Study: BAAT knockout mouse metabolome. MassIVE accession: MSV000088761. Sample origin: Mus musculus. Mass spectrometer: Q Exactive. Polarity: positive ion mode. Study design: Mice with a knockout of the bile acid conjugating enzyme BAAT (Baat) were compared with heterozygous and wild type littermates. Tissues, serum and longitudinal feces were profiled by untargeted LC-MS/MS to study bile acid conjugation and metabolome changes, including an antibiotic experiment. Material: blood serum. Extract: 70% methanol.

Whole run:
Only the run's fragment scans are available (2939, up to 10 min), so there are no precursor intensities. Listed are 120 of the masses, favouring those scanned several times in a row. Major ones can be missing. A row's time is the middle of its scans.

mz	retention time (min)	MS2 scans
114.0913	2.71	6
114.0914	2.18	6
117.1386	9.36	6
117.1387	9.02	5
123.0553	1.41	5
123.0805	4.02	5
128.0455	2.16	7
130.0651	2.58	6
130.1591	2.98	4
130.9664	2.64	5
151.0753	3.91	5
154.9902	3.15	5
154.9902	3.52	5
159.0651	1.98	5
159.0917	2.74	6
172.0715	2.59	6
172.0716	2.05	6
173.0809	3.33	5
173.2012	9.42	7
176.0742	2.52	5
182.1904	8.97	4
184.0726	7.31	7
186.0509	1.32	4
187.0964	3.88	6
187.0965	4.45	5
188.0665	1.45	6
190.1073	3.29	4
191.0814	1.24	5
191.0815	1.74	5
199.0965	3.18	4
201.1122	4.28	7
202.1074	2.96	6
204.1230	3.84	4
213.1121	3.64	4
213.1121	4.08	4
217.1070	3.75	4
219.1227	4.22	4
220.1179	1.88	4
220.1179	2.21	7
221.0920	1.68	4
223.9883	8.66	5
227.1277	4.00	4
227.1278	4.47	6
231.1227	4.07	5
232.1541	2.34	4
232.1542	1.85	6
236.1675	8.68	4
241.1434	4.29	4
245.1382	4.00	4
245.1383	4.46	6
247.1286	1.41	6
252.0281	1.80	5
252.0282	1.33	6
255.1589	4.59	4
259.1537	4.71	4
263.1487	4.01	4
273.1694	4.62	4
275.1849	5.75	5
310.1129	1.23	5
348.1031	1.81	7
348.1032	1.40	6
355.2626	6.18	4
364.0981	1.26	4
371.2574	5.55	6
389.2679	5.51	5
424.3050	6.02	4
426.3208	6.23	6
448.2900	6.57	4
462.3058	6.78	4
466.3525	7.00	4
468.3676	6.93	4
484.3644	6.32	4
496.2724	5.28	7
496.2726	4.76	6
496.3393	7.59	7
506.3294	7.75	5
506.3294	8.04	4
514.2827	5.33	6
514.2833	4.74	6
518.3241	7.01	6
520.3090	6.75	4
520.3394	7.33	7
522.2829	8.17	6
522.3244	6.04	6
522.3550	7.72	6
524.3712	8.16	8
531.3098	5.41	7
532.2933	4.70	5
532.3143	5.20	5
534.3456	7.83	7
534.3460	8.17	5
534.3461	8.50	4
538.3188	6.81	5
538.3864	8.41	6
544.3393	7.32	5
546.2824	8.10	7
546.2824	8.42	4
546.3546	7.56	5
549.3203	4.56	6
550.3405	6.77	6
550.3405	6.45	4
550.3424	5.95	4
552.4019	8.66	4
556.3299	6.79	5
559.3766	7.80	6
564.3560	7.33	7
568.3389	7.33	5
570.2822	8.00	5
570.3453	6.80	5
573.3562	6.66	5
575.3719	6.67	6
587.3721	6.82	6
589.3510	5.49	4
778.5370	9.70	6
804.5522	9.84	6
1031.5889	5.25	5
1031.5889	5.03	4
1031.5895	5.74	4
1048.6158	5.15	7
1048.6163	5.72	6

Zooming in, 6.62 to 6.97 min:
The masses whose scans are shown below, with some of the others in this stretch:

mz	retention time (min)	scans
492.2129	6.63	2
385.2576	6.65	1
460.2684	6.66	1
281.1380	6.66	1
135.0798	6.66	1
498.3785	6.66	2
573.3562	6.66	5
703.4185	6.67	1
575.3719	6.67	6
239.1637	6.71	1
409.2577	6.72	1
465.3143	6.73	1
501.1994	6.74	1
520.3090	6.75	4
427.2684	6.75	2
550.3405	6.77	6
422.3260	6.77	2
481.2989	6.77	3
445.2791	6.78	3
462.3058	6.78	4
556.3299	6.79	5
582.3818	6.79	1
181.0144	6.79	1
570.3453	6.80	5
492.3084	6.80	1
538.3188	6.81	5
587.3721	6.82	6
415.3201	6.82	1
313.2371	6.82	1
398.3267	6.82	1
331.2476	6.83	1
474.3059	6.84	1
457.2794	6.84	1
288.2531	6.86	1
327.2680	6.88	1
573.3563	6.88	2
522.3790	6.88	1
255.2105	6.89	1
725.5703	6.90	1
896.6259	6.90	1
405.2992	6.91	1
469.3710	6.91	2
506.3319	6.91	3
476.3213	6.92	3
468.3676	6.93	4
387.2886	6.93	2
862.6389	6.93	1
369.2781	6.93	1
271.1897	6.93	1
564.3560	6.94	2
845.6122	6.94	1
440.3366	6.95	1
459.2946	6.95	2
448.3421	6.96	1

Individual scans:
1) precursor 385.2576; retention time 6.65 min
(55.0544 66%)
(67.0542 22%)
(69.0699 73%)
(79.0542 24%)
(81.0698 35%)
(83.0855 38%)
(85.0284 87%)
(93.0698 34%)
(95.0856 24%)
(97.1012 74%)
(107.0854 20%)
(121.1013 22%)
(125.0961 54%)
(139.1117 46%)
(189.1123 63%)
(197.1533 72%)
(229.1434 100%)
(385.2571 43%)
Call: Composition C21H37O6+; not identified further. (p = 0.98).
Annotated peaks:
- 55.0544 = C4H7+
- 67.0542 = C5H7+
- 69.0699 = C5H9+
- 79.0542 = C6H7+
- 81.0698 = C6H9+
- 83.0855 = C6H11+
- 85.0284 = C4H5O2+
- 93.0698 = C7H9+
- 95.0856 = C7H11+
- 97.1012 = C7H13+
- 107.0854 = C8H11+
- 121.1013 = C9H13+
- 125.0961 = C8H13O+
- 139.1117 = C9H15O+
- 189.1123 = C9H17O4+
- 197.1533 = C12H21O2+
- 229.1434 = C12H21O4+
- 385.2571 = C21H37O6+ precursor

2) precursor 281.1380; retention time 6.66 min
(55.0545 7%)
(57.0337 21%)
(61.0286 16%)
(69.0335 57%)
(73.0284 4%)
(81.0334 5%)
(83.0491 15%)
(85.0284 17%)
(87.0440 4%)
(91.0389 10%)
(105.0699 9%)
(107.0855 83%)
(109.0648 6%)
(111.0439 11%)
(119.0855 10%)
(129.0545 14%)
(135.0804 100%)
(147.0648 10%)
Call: Composition C15H21O5+; not identified further. (p = 1.00).
Possible structures for C15H22O6 [M+H-H2O]+ (probability):
- Cc1ccc(C2OC(CO)C(O)C(C(O)CO)O2)cc1C (0.27)
- Cc1ccc(C2OCC(O)C(C(O)C(O)CO)O2)cc1C (0.09)
- Cc1ccc(C2OCC(O)C(C(O)C(O)CO)O2)c(C)c1 (0.07)
- not listed (0.57)
Annotated peaks:
- 55.0545 = C4H7+
- 57.0337 = C3H5O+
- 61.0286 = C2H5O2+
- 69.0335 = C4H5O+
- 73.0284 = C3H5O2+
- 81.0334 = C5H5O+
- 83.0491 = C5H7O+
- 85.0284 = C4H5O2+
- 87.0440 = C4H7O2+
- 91.0389 = C3H7O3+
- 105.0699 = C8H9+
- 107.0855 = C8H11+
- 109.0648 = C7H9O+
- 111.0439 = C6H7O2+
- 119.0855 = C9H11+
- 129.0545 = C6H9O3+
- 135.0804 = C9H11O+
- 147.0648 = C6H11O4+

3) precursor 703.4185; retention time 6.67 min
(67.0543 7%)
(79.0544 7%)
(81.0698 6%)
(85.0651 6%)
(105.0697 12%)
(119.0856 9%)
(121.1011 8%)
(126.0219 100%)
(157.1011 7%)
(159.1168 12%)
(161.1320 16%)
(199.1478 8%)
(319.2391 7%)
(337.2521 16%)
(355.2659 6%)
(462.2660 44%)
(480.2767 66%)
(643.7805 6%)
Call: Small ions: 161.1320 C12H17+, 159.1168 C12H15+, 157.1011 C12H13+, 121.1011 C9H13+, 119.0856 C9H11+, 105.0697 C8H9+, 85.0651 C5H9O+, 81.0698 C6H9+, 79.0544 C6H7+, 67.0543 C5H7+. Formula: undetermined. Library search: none.

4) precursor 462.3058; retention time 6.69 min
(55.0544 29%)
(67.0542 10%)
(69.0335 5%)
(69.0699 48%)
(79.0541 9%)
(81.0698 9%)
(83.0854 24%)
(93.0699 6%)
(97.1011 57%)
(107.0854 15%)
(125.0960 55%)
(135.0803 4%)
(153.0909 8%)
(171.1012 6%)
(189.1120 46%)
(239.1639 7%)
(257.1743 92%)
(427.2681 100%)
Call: Ion C23H44NO8+, likely [M+NH4]+ of C23H40O8; structure open. (p = 1.00).
Possible structures for C23H40O8 [M+NH4]+ (probability):
- CC(C)(COC(=O)CCCCCCCC(=O)O)COC(=O)CCCCCCCC(=O)O (in silico) (0.13)
- O=C(O)CCCCCCCC(=O)OCCCCCOC(=O)CCCCCCCC(=O)O (in silico) (0.03)
- not listed (0.84)
Annotated peaks:
- 55.0544 = C4H7+
- 67.0542 = C5H7+
- 69.0335 = C4H5O+
- 69.0699 = C5H9+
- 79.0541 = C6H7+
- 81.0698 = C6H9+
- 83.0854 = C6H11+
- 93.0699 = C7H9+
- 97.1011 = C7H13+
- 107.0854 = C8H11+
- 125.0960 = C8H13O+
- 135.0803 = C9H11O+
- 153.0909 = C9H13O2+
- 171.1012 = C9H15O3+
- 189.1120 = C9H17O4+
- 239.1639 = C14H23O3+
- 257.1743 = C14H25O4+
- 427.2681 = C23H39O7+ (loss of H2O + NH3)

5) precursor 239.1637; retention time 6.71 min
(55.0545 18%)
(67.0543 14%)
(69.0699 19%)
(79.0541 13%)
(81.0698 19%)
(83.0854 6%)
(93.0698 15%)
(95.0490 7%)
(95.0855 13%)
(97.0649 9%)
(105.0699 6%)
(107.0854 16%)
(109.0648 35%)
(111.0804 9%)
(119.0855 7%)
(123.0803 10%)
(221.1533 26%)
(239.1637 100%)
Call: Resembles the [M+H-H2O]+ spectrum of FA 18:3;O2 (m/z 293.2111); the precursor differs by -C4H6. That gives C14H23O3+. Treat the relationship as a lead only.
Annotated peaks:
- 55.0545 = C4H7+
- 67.0543 = C5H7+
- 69.0699 = C5H9+
- 79.0541 = C6H7+
- 81.0698 = C6H9+
- 83.0854 = C6H11+
- 93.0698 = C7H9+
- 95.0490 = C6H7O+
- 95.0855 = C7H11+
- 97.0649 = C6H9O+
- 105.0699 = C8H9+
- 107.0854 = C8H11+
- 109.0648 = C7H9O+
- 111.0804 = C7H11O+
- 119.0855 = C9H11+
- 123.0803 = C8H11O+
- 221.1533 = C14H21O2+ (loss of H2O)
- 239.1637 = C14H23O3+ precursor

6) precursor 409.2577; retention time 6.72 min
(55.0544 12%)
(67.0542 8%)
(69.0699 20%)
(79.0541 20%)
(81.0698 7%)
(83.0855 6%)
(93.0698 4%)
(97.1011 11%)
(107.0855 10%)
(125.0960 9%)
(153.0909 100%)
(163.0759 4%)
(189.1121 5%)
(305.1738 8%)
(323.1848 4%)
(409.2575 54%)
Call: Elutes with scan 4, and the two masses fit one molecule, C23H40O8, as [M+NH4]+ there and [M+H-2H2O]+ here. The ion is then C23H37O6+.
Annotated peaks:
- 55.0544 = C4H7+
- 67.0542 = C5H7+
- 69.0699 = C5H9+
- 79.0541 = C6H7+
- 81.0698 = C6H9+
- 83.0855 = C6H11+
- 97.1011 = C7H13+
- 107.0855 = C8H11+
- 125.0960 = C8H13O+
- 153.0909 = C9H13O2+
- 189.1121 = C9H17O4+
- 305.1738 = C18H25O4+
- 323.1848 = C18H27O5+ (loss of C5H10O)
- 409.2575 = C23H37O6+ precursor

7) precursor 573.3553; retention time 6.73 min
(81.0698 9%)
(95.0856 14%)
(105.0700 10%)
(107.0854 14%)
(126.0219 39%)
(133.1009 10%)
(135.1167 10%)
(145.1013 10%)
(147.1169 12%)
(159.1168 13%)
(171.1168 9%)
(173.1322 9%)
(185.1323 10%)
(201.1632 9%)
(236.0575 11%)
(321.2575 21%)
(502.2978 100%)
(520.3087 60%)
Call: Ion C29H53N2O7S+, likely [M+NH4]+ of C29H49NO7S; structure open. (p = 0.97).
Annotated peaks:
- 81.0698 = C6H9+
- 95.0856 = C7H11+
- 105.0700 = C8H9+
- 107.0854 = C8H11+
- 126.0219 = C2H8NO3S+
- 133.1009 = C10H13+
- 135.1167 = C10H15+
- 145.1013 = C11H13+
- 147.1169 = C11H15+
- 159.1168 = C12H15+
- 171.1168 = C13H15+
- 173.1322 = C13H17+
- 185.1323 = C14H17+
- 201.1632 = C15H21+
- 321.2575 = C16H37N2O2S+
- 502.2978 = C29H44NO4S+
- 520.3087 = C29H46NO5S+ (loss of 2 H2O + NH3)

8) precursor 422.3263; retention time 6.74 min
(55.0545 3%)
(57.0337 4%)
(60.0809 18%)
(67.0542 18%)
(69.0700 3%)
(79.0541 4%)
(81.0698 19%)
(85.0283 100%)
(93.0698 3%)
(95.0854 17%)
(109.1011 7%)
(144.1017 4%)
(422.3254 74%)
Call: [M+H]+ of CAR 18:3, C25H43NO4 (rule-based lipid annotation).
Annotated peaks:
- 60.0809 = C3H10N+
- 67.0542 = C5H7+
- 81.0698 = C6H9+
- 85.0283 = C4H5O2+
- 95.0854 = C7H11+
- 109.1011 = C8H13+
- 422.3254 = C25H44NO4+ precursor

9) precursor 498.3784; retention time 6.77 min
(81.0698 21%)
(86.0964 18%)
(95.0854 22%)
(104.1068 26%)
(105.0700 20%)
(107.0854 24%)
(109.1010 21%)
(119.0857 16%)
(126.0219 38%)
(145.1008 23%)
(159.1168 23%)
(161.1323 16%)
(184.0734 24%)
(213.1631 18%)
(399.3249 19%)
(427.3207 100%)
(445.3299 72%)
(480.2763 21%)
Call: Composition C28H52NO6+; not identified further. (p = 0.99).
Annotated peaks:
- 81.0698 = C6H9+
- 95.0854 = C7H11+
- 105.0700 = C8H9+
- 107.0854 = C8H11+
- 109.1010 = C8H13+
- 119.0857 = C9H11+
- 145.1008 = C11H13+
- 159.1168 = C12H15+
- 161.1323 = C12H17+
- 213.1631 = C16H21+
- 399.3249 = C27H43O2+
- 427.3207 = C28H43O3+
- 445.3299 = C28H45O4+ (loss of 2 H2O + NH3)

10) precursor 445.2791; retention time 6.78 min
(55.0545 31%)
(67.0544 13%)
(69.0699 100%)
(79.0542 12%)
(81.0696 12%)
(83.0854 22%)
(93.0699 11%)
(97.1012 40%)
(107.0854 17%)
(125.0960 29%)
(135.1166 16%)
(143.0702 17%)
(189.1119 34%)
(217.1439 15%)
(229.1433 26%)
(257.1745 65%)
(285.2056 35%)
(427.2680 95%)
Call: Appears at about the same time as scan 4, and the two masses fit one molecule, C23H40O8, as [M+NH4]+ there and [M+H]+ here. So this ion is probably C23H41O8+.
Possible structures for C23H40O8 [M+H]+ (probability):
- CC(C)(COC(=O)CCCCCCCC(=O)O)COC(=O)CCCCCCCC(=O)O (in silico) (0.14)
- not listed (0.86)
Annotated peaks:
- 55.0545 = C4H7+
- 67.0544 = C5H7+
- 69.0699 = C5H9+
- 79.0542 = C6H7+
- 81.0696 = C6H9+
- 83.0854 = C6H11+
- 93.0699 = C7H9+
- 97.1012 = C7H13+
- 107.0854 = C8H11+
- 125.0960 = C8H13O+
- 135.1166 = C10H15+
- 143.0702 = C7H11O3+
- 189.1119 = C9H17O4+
- 217.1439 = C11H21O4+
- 229.1433 = C12H21O4+
- 257.1745 = C14H25O4+
- 285.2056 = C16H29O4+
- 427.2680 = C23H39O7+ (loss of H2O)

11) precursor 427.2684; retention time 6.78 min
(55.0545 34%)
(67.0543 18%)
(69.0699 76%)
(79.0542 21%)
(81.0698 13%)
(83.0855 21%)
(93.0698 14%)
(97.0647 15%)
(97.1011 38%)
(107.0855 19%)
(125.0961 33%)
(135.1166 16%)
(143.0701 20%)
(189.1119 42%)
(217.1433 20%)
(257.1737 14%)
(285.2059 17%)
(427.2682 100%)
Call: Elutes with scan 4, and together they fit one molecule, C23H40O8, as [M+NH4]+ there and [M+H-H2O]+ here. That would make the ion C23H39O7+.
Annotated peaks:
- 55.0545 = C4H7+
- 67.0543 = C5H7+
- 69.0699 = C5H9+
- 79.0542 = C6H7+
- 81.0698 = C6H9+
- 83.0855 = C6H11+
- 93.0698 = C7H9+
- 97.0647 = C6H9O+
- 97.1011 = C7H13+
- 107.0855 = C8H11+
- 125.0961 = C8H13O+
- 135.1166 = C10H15+
- 143.0701 = C7H11O3+
- 189.1119 = C9H17O4+
- 217.1433 = C11H21O4+
- 257.1737 = C14H25O4+
- 285.2059 = C16H29O4+
- 427.2682 = C23H39O7+ precursor

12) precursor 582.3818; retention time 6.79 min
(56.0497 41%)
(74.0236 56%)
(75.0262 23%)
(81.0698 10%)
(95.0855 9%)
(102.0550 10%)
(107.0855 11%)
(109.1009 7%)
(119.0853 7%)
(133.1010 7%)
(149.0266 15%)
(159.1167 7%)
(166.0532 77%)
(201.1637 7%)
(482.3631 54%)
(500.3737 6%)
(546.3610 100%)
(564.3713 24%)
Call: Ion C32H56NO6S+, likely [M+H]+ of C32H55NO6S; structure open. (p = 0.93).
Annotated peaks:
- 56.0497 = C3H6N+
- 74.0236 = C2H4NO2+
- 81.0698 = C6H9+
- 95.0855 = C7H11+
- 102.0550 = C4H8NO2+
- 107.0855 = C8H11+
- 109.1009 = C8H13+
- 119.0853 = C9H11+
- 133.1010 = C10H13+
- 149.0266 = C5H9O3S+
- 159.1167 = C12H15+
- 166.0532 = C5H12NO3S+
- 201.1637 = C15H21+
- 482.3631 = C31H48NO3+
- 500.3737 = C31H50NO4+
- 546.3610 = C32H52NO4S+ (loss of 2 H2O)
- 564.3713 = C32H54NO5S+ (loss of H2O)

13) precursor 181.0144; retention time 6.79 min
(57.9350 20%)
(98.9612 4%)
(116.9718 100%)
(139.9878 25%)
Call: Likely inorganic or metal-containing ion. (p = 0.80)

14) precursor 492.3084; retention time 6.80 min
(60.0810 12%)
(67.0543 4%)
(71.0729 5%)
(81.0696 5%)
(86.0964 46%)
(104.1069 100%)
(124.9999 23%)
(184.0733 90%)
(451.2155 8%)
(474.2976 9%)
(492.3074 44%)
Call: lysophosphatidylcholine; LPC 16:2; C24H46NO7P; [M+H]+.
Annotated peaks:
- 60.0810 = C3H10N+
- 81.0696 = C6H9+
- 86.0964 = C5H12N+
- 104.1069 = C5H14NO+
- 124.9999 = C2H6O4P+
- 184.0733 = C5H15NO4P+
- 474.2976 = C24H45NO6P+ (loss of H2O)
- 492.3074 = C24H47NO7P+ precursor

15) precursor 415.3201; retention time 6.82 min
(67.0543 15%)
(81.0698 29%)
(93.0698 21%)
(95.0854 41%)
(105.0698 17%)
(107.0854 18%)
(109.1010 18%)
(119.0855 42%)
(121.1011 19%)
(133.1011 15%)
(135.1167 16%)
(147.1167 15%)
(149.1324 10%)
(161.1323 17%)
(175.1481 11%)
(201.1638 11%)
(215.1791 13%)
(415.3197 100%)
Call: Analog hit: ChenoDeoxyCholic acid | CC(CCC(=O)O)C1CCC2C3C(O)CC4CC(O)CCC4(C)C3CCC12C | [M+H-2H2O]+ | delta +58.0419 | +C3H6O. That gives C27H43O3+. The formula is firmer than the structure.
Annotated peaks:
- 67.0543 = C5H7+
- 81.0698 = C6H9+
- 93.0698 = C7H9+
- 95.0854 = C7H11+
- 105.0698 = C8H9+
- 107.0854 = C8H11+
- 109.1010 = C8H13+
- 119.0855 = C9H11+
- 121.1011 = C9H13+
- 133.1011 = C10H13+
- 135.1167 = C10H15+
- 147.1167 = C11H15+
- 149.1324 = C11H17+
- 161.1323 = C12H17+
- 175.1481 = C13H19+
- 201.1638 = C15H21+
- 215.1791 = C16H23+
- 415.3197 = C27H43O3+ precursor

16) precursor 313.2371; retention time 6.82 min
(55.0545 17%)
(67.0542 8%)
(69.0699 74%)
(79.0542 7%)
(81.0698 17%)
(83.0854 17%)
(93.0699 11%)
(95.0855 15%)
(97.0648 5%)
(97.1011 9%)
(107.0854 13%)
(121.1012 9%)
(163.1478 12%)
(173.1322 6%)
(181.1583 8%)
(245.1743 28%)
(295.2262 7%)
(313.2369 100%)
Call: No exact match. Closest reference: Brassylic acid, O=C(O)CCCCCCCCCCCC(=O)O ([M+H]+ 245.1747), shifted by +68.0626 (+C5H8). That gives C18H32O4 ([M+H]+). The scaffold is a hypothesis.
Annotated peaks:
- 55.0545 = C4H7+
- 67.0542 = C5H7+
- 69.0699 = C5H9+
- 79.0542 = C6H7+
- 81.0698 = C6H9+
- 83.0854 = C6H11+
- 93.0699 = C7H9+
- 95.0855 = C7H11+
- 97.0648 = C6H9O+
- 97.1011 = C7H13+
- 107.0854 = C8H11+
- 121.1012 = C9H13+
- 163.1478 = C12H19+
- 181.1583 = C12H21O+
- 245.1743 = C13H25O4+ (loss of C5H8)
- 295.2262 = C18H31O3+ (loss of H2O)
- 313.2369 = C18H33O4+ precursor

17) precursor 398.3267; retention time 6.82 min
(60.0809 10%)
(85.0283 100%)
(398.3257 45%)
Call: Composition C23H44NO4+; not identified further. (p = 1.00). Likely class: Fatty Acyls.
Annotated peaks:
- 60.0809 = C3H10N+
- 85.0283 = C4H5O2+
- 398.3257 = C23H44NO4+ precursor

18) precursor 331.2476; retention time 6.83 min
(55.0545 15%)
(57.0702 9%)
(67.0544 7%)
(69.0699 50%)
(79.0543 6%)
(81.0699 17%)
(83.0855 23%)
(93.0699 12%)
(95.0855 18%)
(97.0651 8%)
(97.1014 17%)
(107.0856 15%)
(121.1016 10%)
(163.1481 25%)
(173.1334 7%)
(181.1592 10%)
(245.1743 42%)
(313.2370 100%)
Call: Ion C18H35O5+, likely [M+H]+ of C18H34O5; structure open. (p = 0.99).
Possible structures for C18H34O5 [M+H]+ (probability):
- CC(C)(CO)COC(=O)CCCCCCCCCCCC(=O)O (in silico) (0.19)
- 12-(6-hydroxyhexanoyloxy)dodecanoic acid, O=C(O)CCCCCCCCCCCOC(=O)CCCCCO (0.05)
- 13-(5-hydroxypentoxy)-13-oxotridecanoic acid, O=C(O)CCCCCCCCCCCC(=O)OCCCCCO (0.04)
- not listed (0.72)
Annotated peaks:
- 55.0545 = C4H7+
- 57.0702 = C4H9+
- 67.0544 = C5H7+
- 69.0699 = C5H9+
- 79.0543 = C6H7+
- 81.0699 = C6H9+
- 83.0855 = C6H11+
- 93.0699 = C7H9+
- 95.0855 = C7H11+
- 97.0651 = C6H9O+
- 97.1014 = C7H13+
- 107.0856 = C8H11+
- 121.1016 = C9H13+
- 163.1481 = C12H19+
- 181.1592 = C12H21O+
- 245.1743 = C13H25O4+ (loss of C5H10O)
- 313.2370 = C18H33O4+ (loss of H2O)

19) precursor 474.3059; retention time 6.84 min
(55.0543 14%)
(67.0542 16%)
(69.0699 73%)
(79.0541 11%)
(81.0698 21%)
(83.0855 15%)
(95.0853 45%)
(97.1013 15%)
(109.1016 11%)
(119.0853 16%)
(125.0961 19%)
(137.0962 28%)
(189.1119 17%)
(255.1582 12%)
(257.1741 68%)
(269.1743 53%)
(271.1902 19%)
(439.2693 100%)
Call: Ion C24H44NO8+, likely [M+NH4]+ of C24H40O8; structure open. (p = 0.91).
Possible structures for C24H40O8 [M+NH4]+ (probability):
- CC(C)(COC(=O)CCCCCCC=CC(=O)O)COC(=O)CCCCCCCC(=O)O (in silico) (0.14)
- not listed (0.86)
Annotated peaks:
- 55.0543 = C4H7+
- 67.0542 = C5H7+
- 69.0699 = C5H9+
- 79.0541 = C6H7+
- 81.0698 = C6H9+
- 83.0855 = C6H11+
- 95.0853 = C7H11+
- 97.1013 = C7H13+
- 109.1016 = C8H13+
- 119.0853 = C9H11+
- 125.0961 = C8H13O+
- 137.0962 = C9H13O+
- 189.1119 = C9H17O4+
- 255.1582 = C14H23O4+
- 257.1741 = C14H25O4+
- 269.1743 = C15H25O4+
- 271.1902 = C15H27O4+
- 439.2693 = C24H39O7+ (loss of H2O + NH3)

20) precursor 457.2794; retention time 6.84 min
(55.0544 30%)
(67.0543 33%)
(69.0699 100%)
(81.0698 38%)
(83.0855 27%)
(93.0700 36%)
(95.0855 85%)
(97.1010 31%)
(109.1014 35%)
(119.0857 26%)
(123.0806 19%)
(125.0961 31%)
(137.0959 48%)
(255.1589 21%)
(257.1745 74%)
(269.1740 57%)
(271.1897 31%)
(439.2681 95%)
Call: Appears at about the same time as scan 19, and the two masses fit one molecule, C24H40O8, as [M+NH4]+ there and [M+H]+ here. That would make the ion C24H41O8+.
Annotated peaks:
- 55.0544 = C4H7+
- 67.0543 = C5H7+
- 69.0699 = C5H9+
- 81.0698 = C6H9+
- 83.0855 = C6H11+
- 93.0700 = C7H9+
- 95.0855 = C7H11+
- 97.1010 = C7H13+
- 109.1014 = C8H13+
- 119.0857 = C9H11+
- 123.0806 = C8H11O+
- 125.0961 = C8H13O+
- 137.0959 = C9H13O+
- 255.1589 = C14H23O4+
- 257.1745 = C14H25O4+
- 269.1740 = C15H25O4+
- 271.1897 = C15H27O4+
- 439.2681 = C24H39O7+ (loss of H2O)

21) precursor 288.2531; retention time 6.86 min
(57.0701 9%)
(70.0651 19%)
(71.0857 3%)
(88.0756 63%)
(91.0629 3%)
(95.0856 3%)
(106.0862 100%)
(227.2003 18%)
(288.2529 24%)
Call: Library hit: Lauryl diethanolamide; C16H33NO3; [M+H]+; C(CCCCCC)CCCCC(=O)N(CCO)CCO. Branching and double-bond position are not determined by this spectrum.
Annotated peaks:
- 57.0701 = C4H9+
- 70.0651 = C4H8N+
- 71.0857 = C5H11+
- 88.0756 = C4H10NO+
- 95.0856 = C7H11+
- 106.0862 = C4H12NO2+
- 227.2003 = C14H27O2+ (loss of C2H7NO)
- 288.2529 = C16H34NO3+ precursor

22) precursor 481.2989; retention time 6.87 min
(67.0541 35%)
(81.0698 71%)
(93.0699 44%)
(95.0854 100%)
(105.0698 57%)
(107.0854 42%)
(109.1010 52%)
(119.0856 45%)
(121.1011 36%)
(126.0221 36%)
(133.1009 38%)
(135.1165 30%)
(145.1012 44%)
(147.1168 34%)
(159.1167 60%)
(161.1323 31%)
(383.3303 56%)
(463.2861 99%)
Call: Ion C27H45O5S+, likely [M+H-2H2O]+ of C27H48O7S; structure open. (p = 0.91). Likely class: Steroids and steroid derivatives.
Possible structures for C27H48O7S [M+H-2H2O]+ (probability):
- CC(CCCC(C)C1CCC2C3C(O)CC4CC(O)CCC4(C)C3CC(O)C12C)COS(=O)(=O)O (in silico) (0.10)
- not listed (0.90)
Annotated peaks:
- 67.0541 = C5H7+
- 81.0698 = C6H9+
- 93.0699 = C7H9+
- 95.0854 = C7H11+
- 105.0698 = C8H9+
- 107.0854 = C8H11+
- 109.1010 = C8H13+
- 119.0856 = C9H11+
- 121.1011 = C9H13+
- 133.1009 = C10H13+
- 135.1165 = C10H15+
- 145.1012 = C11H13+
- 147.1168 = C11H15+
- 159.1167 = C12H15+
- 161.1323 = C12H17+
- 383.3303 = C27H43O+ (loss of H2O4S)
- 463.2861 = C27H43O4S+ (loss of H2O)

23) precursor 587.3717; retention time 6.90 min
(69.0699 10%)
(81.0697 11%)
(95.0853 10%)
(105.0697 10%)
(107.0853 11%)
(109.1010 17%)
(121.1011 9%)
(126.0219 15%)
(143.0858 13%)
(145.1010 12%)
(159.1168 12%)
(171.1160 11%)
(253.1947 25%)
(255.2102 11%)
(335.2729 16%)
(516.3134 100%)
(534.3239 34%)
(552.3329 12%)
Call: Level 3: related to the [M+NH4]+ ion of Taurocholic acid, CC(CCC(=O)NCCS(=O)(=O)O)C1CCC2C3C(O)CC4CC(O)CCC4(C)C3CC(O)C12C, with +C4H6 (+54.0470 Da). Formula C30H51NO7S, [M+NH4]+. The link is tentative.
Annotated peaks:
- 81.0697 = C6H9+
- 95.0853 = C7H11+
- 105.0697 = C8H9+
- 107.0853 = C8H11+
- 109.1010 = C8H13+
- 121.1011 = C9H13+
- 126.0219 = C2H8NO3S+
- 143.0858 = C11H11+
- 145.1010 = C11H13+
- 159.1168 = C12H15+
- 171.1160 = C13H15+
- 253.1947 = C19H25+
- 516.3134 = C30H46NO4S+
- 534.3239 = C30H48NO5S+ (loss of 2 H2O + NH3)
- 552.3329 = C30H50NO6S+ (loss of H2O + NH3)

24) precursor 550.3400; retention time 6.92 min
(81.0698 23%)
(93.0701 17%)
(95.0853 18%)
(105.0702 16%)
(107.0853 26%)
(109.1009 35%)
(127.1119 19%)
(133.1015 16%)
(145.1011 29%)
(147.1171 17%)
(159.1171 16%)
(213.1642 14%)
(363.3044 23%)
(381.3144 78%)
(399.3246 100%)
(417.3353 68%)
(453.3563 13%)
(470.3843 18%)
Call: Composition C27H52NO8S+; not identified further. (p = 0.99).
Annotated peaks:
- 81.0698 = C6H9+
- 93.0701 = C7H9+
- 95.0853 = C7H11+
- 105.0702 = C8H9+
- 107.0853 = C8H11+
- 109.1009 = C8H13+
- 127.1119 = C8H15O+
- 133.1015 = C10H13+
- 145.1011 = C11H13+
- 147.1171 = C11H15+
- 159.1171 = C12H15+
- 213.1642 = C16H21+
- 453.3563 = C27H49O5+ (loss of H3NO3S)
- 470.3843 = C27H52NO5+ (loss of SO3)

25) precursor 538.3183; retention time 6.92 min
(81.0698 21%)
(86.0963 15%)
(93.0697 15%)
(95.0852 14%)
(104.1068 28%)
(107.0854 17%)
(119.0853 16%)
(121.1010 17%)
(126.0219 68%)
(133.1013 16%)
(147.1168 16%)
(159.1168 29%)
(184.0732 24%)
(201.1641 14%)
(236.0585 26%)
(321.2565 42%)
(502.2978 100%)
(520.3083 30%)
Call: Composition C29H48NO6S+; not identified further. (p = 0.97). Likely class: Steroids and steroid derivatives.
Annotated peaks:
- 81.0698 = C6H9+
- 86.0963 = C5H12N+
- 93.0697 = C7H9+
- 95.0852 = C7H11+
- 104.1068 = C5H14NO+
- 107.0854 = C8H11+
- 119.0853 = C9H11+
- 121.1010 = C9H13+
- 126.0219 = C2H8NO3S+
- 133.1013 = C10H13+
- 147.1168 = C11H15+
- 159.1168 = C12H15+
- 201.1641 = C15H21+
- 236.0585 = C8H14NO5S+
- 321.2565 = C24H33+
- 502.2978 = C29H44NO4S+ (loss of 2 H2O)
- 520.3083 = C29H46NO5S+ (loss of H2O)

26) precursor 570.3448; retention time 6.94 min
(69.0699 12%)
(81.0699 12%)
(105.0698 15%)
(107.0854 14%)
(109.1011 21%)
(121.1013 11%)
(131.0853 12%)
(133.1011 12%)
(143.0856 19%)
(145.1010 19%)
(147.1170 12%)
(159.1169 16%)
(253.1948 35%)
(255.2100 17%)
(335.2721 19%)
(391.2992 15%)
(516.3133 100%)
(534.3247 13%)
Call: Elutes with scan 23, and the two masses fit one molecule, C30H51NO7S, as [M+NH4]+ there and [M+H]+ here. That would make the ion C30H52NO7S+.
Annotated peaks:
- 69.0699 = C5H9+
- 81.0699 = C6H9+
- 105.0698 = C8H9+
- 107.0854 = C8H11+
- 109.1011 = C8H13+
- 121.1013 = C9H13+
- 131.0853 = C10H11+
- 133.1011 = C10H13+
- 143.0856 = C11H11+
- 145.1010 = C11H13+
- 147.1170 = C11H15+
- 159.1169 = C12H15+
- 253.1948 = C19H25+
- 255.2100 = C19H27+
- 391.2992 = C28H39O+
- 516.3133 = C30H46NO4S+ (loss of 3 H2O)
- 534.3247 = C30H48NO5S+ (loss of 2 H2O)

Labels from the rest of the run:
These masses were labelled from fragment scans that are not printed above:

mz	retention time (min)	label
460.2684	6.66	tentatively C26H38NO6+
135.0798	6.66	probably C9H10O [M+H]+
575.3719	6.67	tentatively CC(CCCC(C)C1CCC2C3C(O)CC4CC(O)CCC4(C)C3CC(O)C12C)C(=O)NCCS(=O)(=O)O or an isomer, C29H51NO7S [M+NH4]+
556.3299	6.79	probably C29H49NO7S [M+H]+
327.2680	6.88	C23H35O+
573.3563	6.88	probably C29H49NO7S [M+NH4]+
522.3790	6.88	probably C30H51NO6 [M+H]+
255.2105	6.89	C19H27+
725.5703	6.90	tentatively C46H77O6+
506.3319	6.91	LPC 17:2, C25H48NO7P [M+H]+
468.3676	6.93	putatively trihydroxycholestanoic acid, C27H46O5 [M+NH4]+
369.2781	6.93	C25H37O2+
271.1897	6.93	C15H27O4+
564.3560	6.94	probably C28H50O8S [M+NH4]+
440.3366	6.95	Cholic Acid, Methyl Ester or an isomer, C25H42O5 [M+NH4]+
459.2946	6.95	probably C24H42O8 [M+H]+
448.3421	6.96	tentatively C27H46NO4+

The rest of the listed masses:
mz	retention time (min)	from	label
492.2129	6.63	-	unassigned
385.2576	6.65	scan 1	C21H37O6+
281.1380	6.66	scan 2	C15H21O5+
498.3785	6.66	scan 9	C28H52NO6+
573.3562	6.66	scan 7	probably C29H49NO7S [M+NH4]+
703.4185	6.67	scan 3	unassigned
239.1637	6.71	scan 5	C14H23O3+
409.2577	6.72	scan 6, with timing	probably [M+H-2H2O]+ of the molecule that gives 445.2791 (C23H40O8)
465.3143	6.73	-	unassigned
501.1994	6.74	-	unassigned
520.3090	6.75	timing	probably [M+H-2H2O]+ of the molecule that gives 556.3299 (C29H49NO7S)
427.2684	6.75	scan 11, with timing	probably [M+H-H2O]+ of the molecule that gives 445.2791 (C23H40O8)
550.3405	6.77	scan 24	C27H52NO8S+
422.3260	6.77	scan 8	CAR 18:3, C25H43NO4 [M+H]+
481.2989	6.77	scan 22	probably C27H48O7S [M+H-2H2O]+
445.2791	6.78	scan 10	probably C23H40O8 [M+H]+
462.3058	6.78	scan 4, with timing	probably [M+NH4]+ of the molecule that gives 445.2791 (C23H40O8)
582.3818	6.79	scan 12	probably C32H55NO6S [M+H]+
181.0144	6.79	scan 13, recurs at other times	probably an inorganic or metal-containing ion (perhaps background, or a peak's tail)
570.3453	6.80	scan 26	probably C30H51NO7S [M+H]+
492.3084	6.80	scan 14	LPC 16:2, C24H46NO7P [M+H]+
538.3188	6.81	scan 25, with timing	probably [M+H-H2O]+ of the molecule that gives 556.3299 (C29H49NO7S)
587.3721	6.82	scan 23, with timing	probably [M+NH4]+ of the molecule that gives 570.3453 (C30H51NO7S)
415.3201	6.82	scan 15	C27H43O3+
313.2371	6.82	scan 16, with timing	probably [M+H-H2O]+ of the molecule that gives 331.2476 (C18H34O5)
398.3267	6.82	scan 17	C23H44NO4+
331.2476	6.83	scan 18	probably C18H34O5 [M+H]+
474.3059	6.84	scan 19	probably C24H40O8 [M+NH4]+
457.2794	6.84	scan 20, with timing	probably [M+H]+ of the molecule that gives 474.3059 (C24H40O8)
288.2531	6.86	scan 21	putatively Lauryl diethanolamide or an isomer, C16H33NO3 [M+H]+, usually a lab contaminant
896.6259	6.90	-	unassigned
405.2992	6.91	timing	probably [M+H-H2O]+ of the molecule that gives 440.3366 (Cholic Acid, Methyl Ester or an isomer)
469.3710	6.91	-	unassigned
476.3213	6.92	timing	probably [M+NH4]+ of the molecule that gives 459.2946 (C24H42O8)
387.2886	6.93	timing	probably [M+H-2H2O]+ of the molecule that gives 440.3366 (Cholic Acid, Methyl Ester or an isomer)
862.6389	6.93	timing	probably [2M+NH4]+ of the molecule that gives 440.3366 (Cholic Acid, Methyl Ester or an isomer)
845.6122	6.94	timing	probably [2M+H]+ of the molecule that gives 440.3366 (Cholic Acid, Methyl Ester or an isomer)

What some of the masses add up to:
- At 6.78 min, 4 masses probably come from one molecule, C23H40O8: 445.2791 [M+H]+, 462.3058 [M+NH4]+, 427.2684 [M+H-H2O]+ and 409.2577 [M+H-2H2O]+.
- At 6.79 min, 3 masses probably come from one molecule, C29H49NO7S: 556.3299 [M+H]+, 538.3188 [M+H-H2O]+ and 520.3090 [M+H-2H2O]+.
- At 6.80 min, 2 masses probably come from one molecule, C30H51NO7S: 570.3453 [M+H]+ and 587.3721 [M+NH4]+.
- At 6.83 min, 2 masses probably come from one molecule, C18H34O5: 331.2476 [M+H]+ and 313.2371 [M+H-H2O]+.
- At 6.84 min, 2 masses probably come from one molecule, C24H40O8: 474.3059 [M+NH4]+ and 457.2794 [M+H]+.
- At 6.95 min, 5 masses probably come from one molecule, Cholic Acid, Methyl Ester or an isomer (C25H42O5): 440.3366 [M+NH4]+, 405.2992 [M+H-H2O]+, 387.2886 [M+H-2H2O]+, 845.6122 [2M+H]+ and 862.6389 [2M+NH4]+.
- At 6.95 min, 2 masses probably come from one molecule, C24H42O8: 459.2946 [M+H]+ and 476.3213 [M+NH4]+.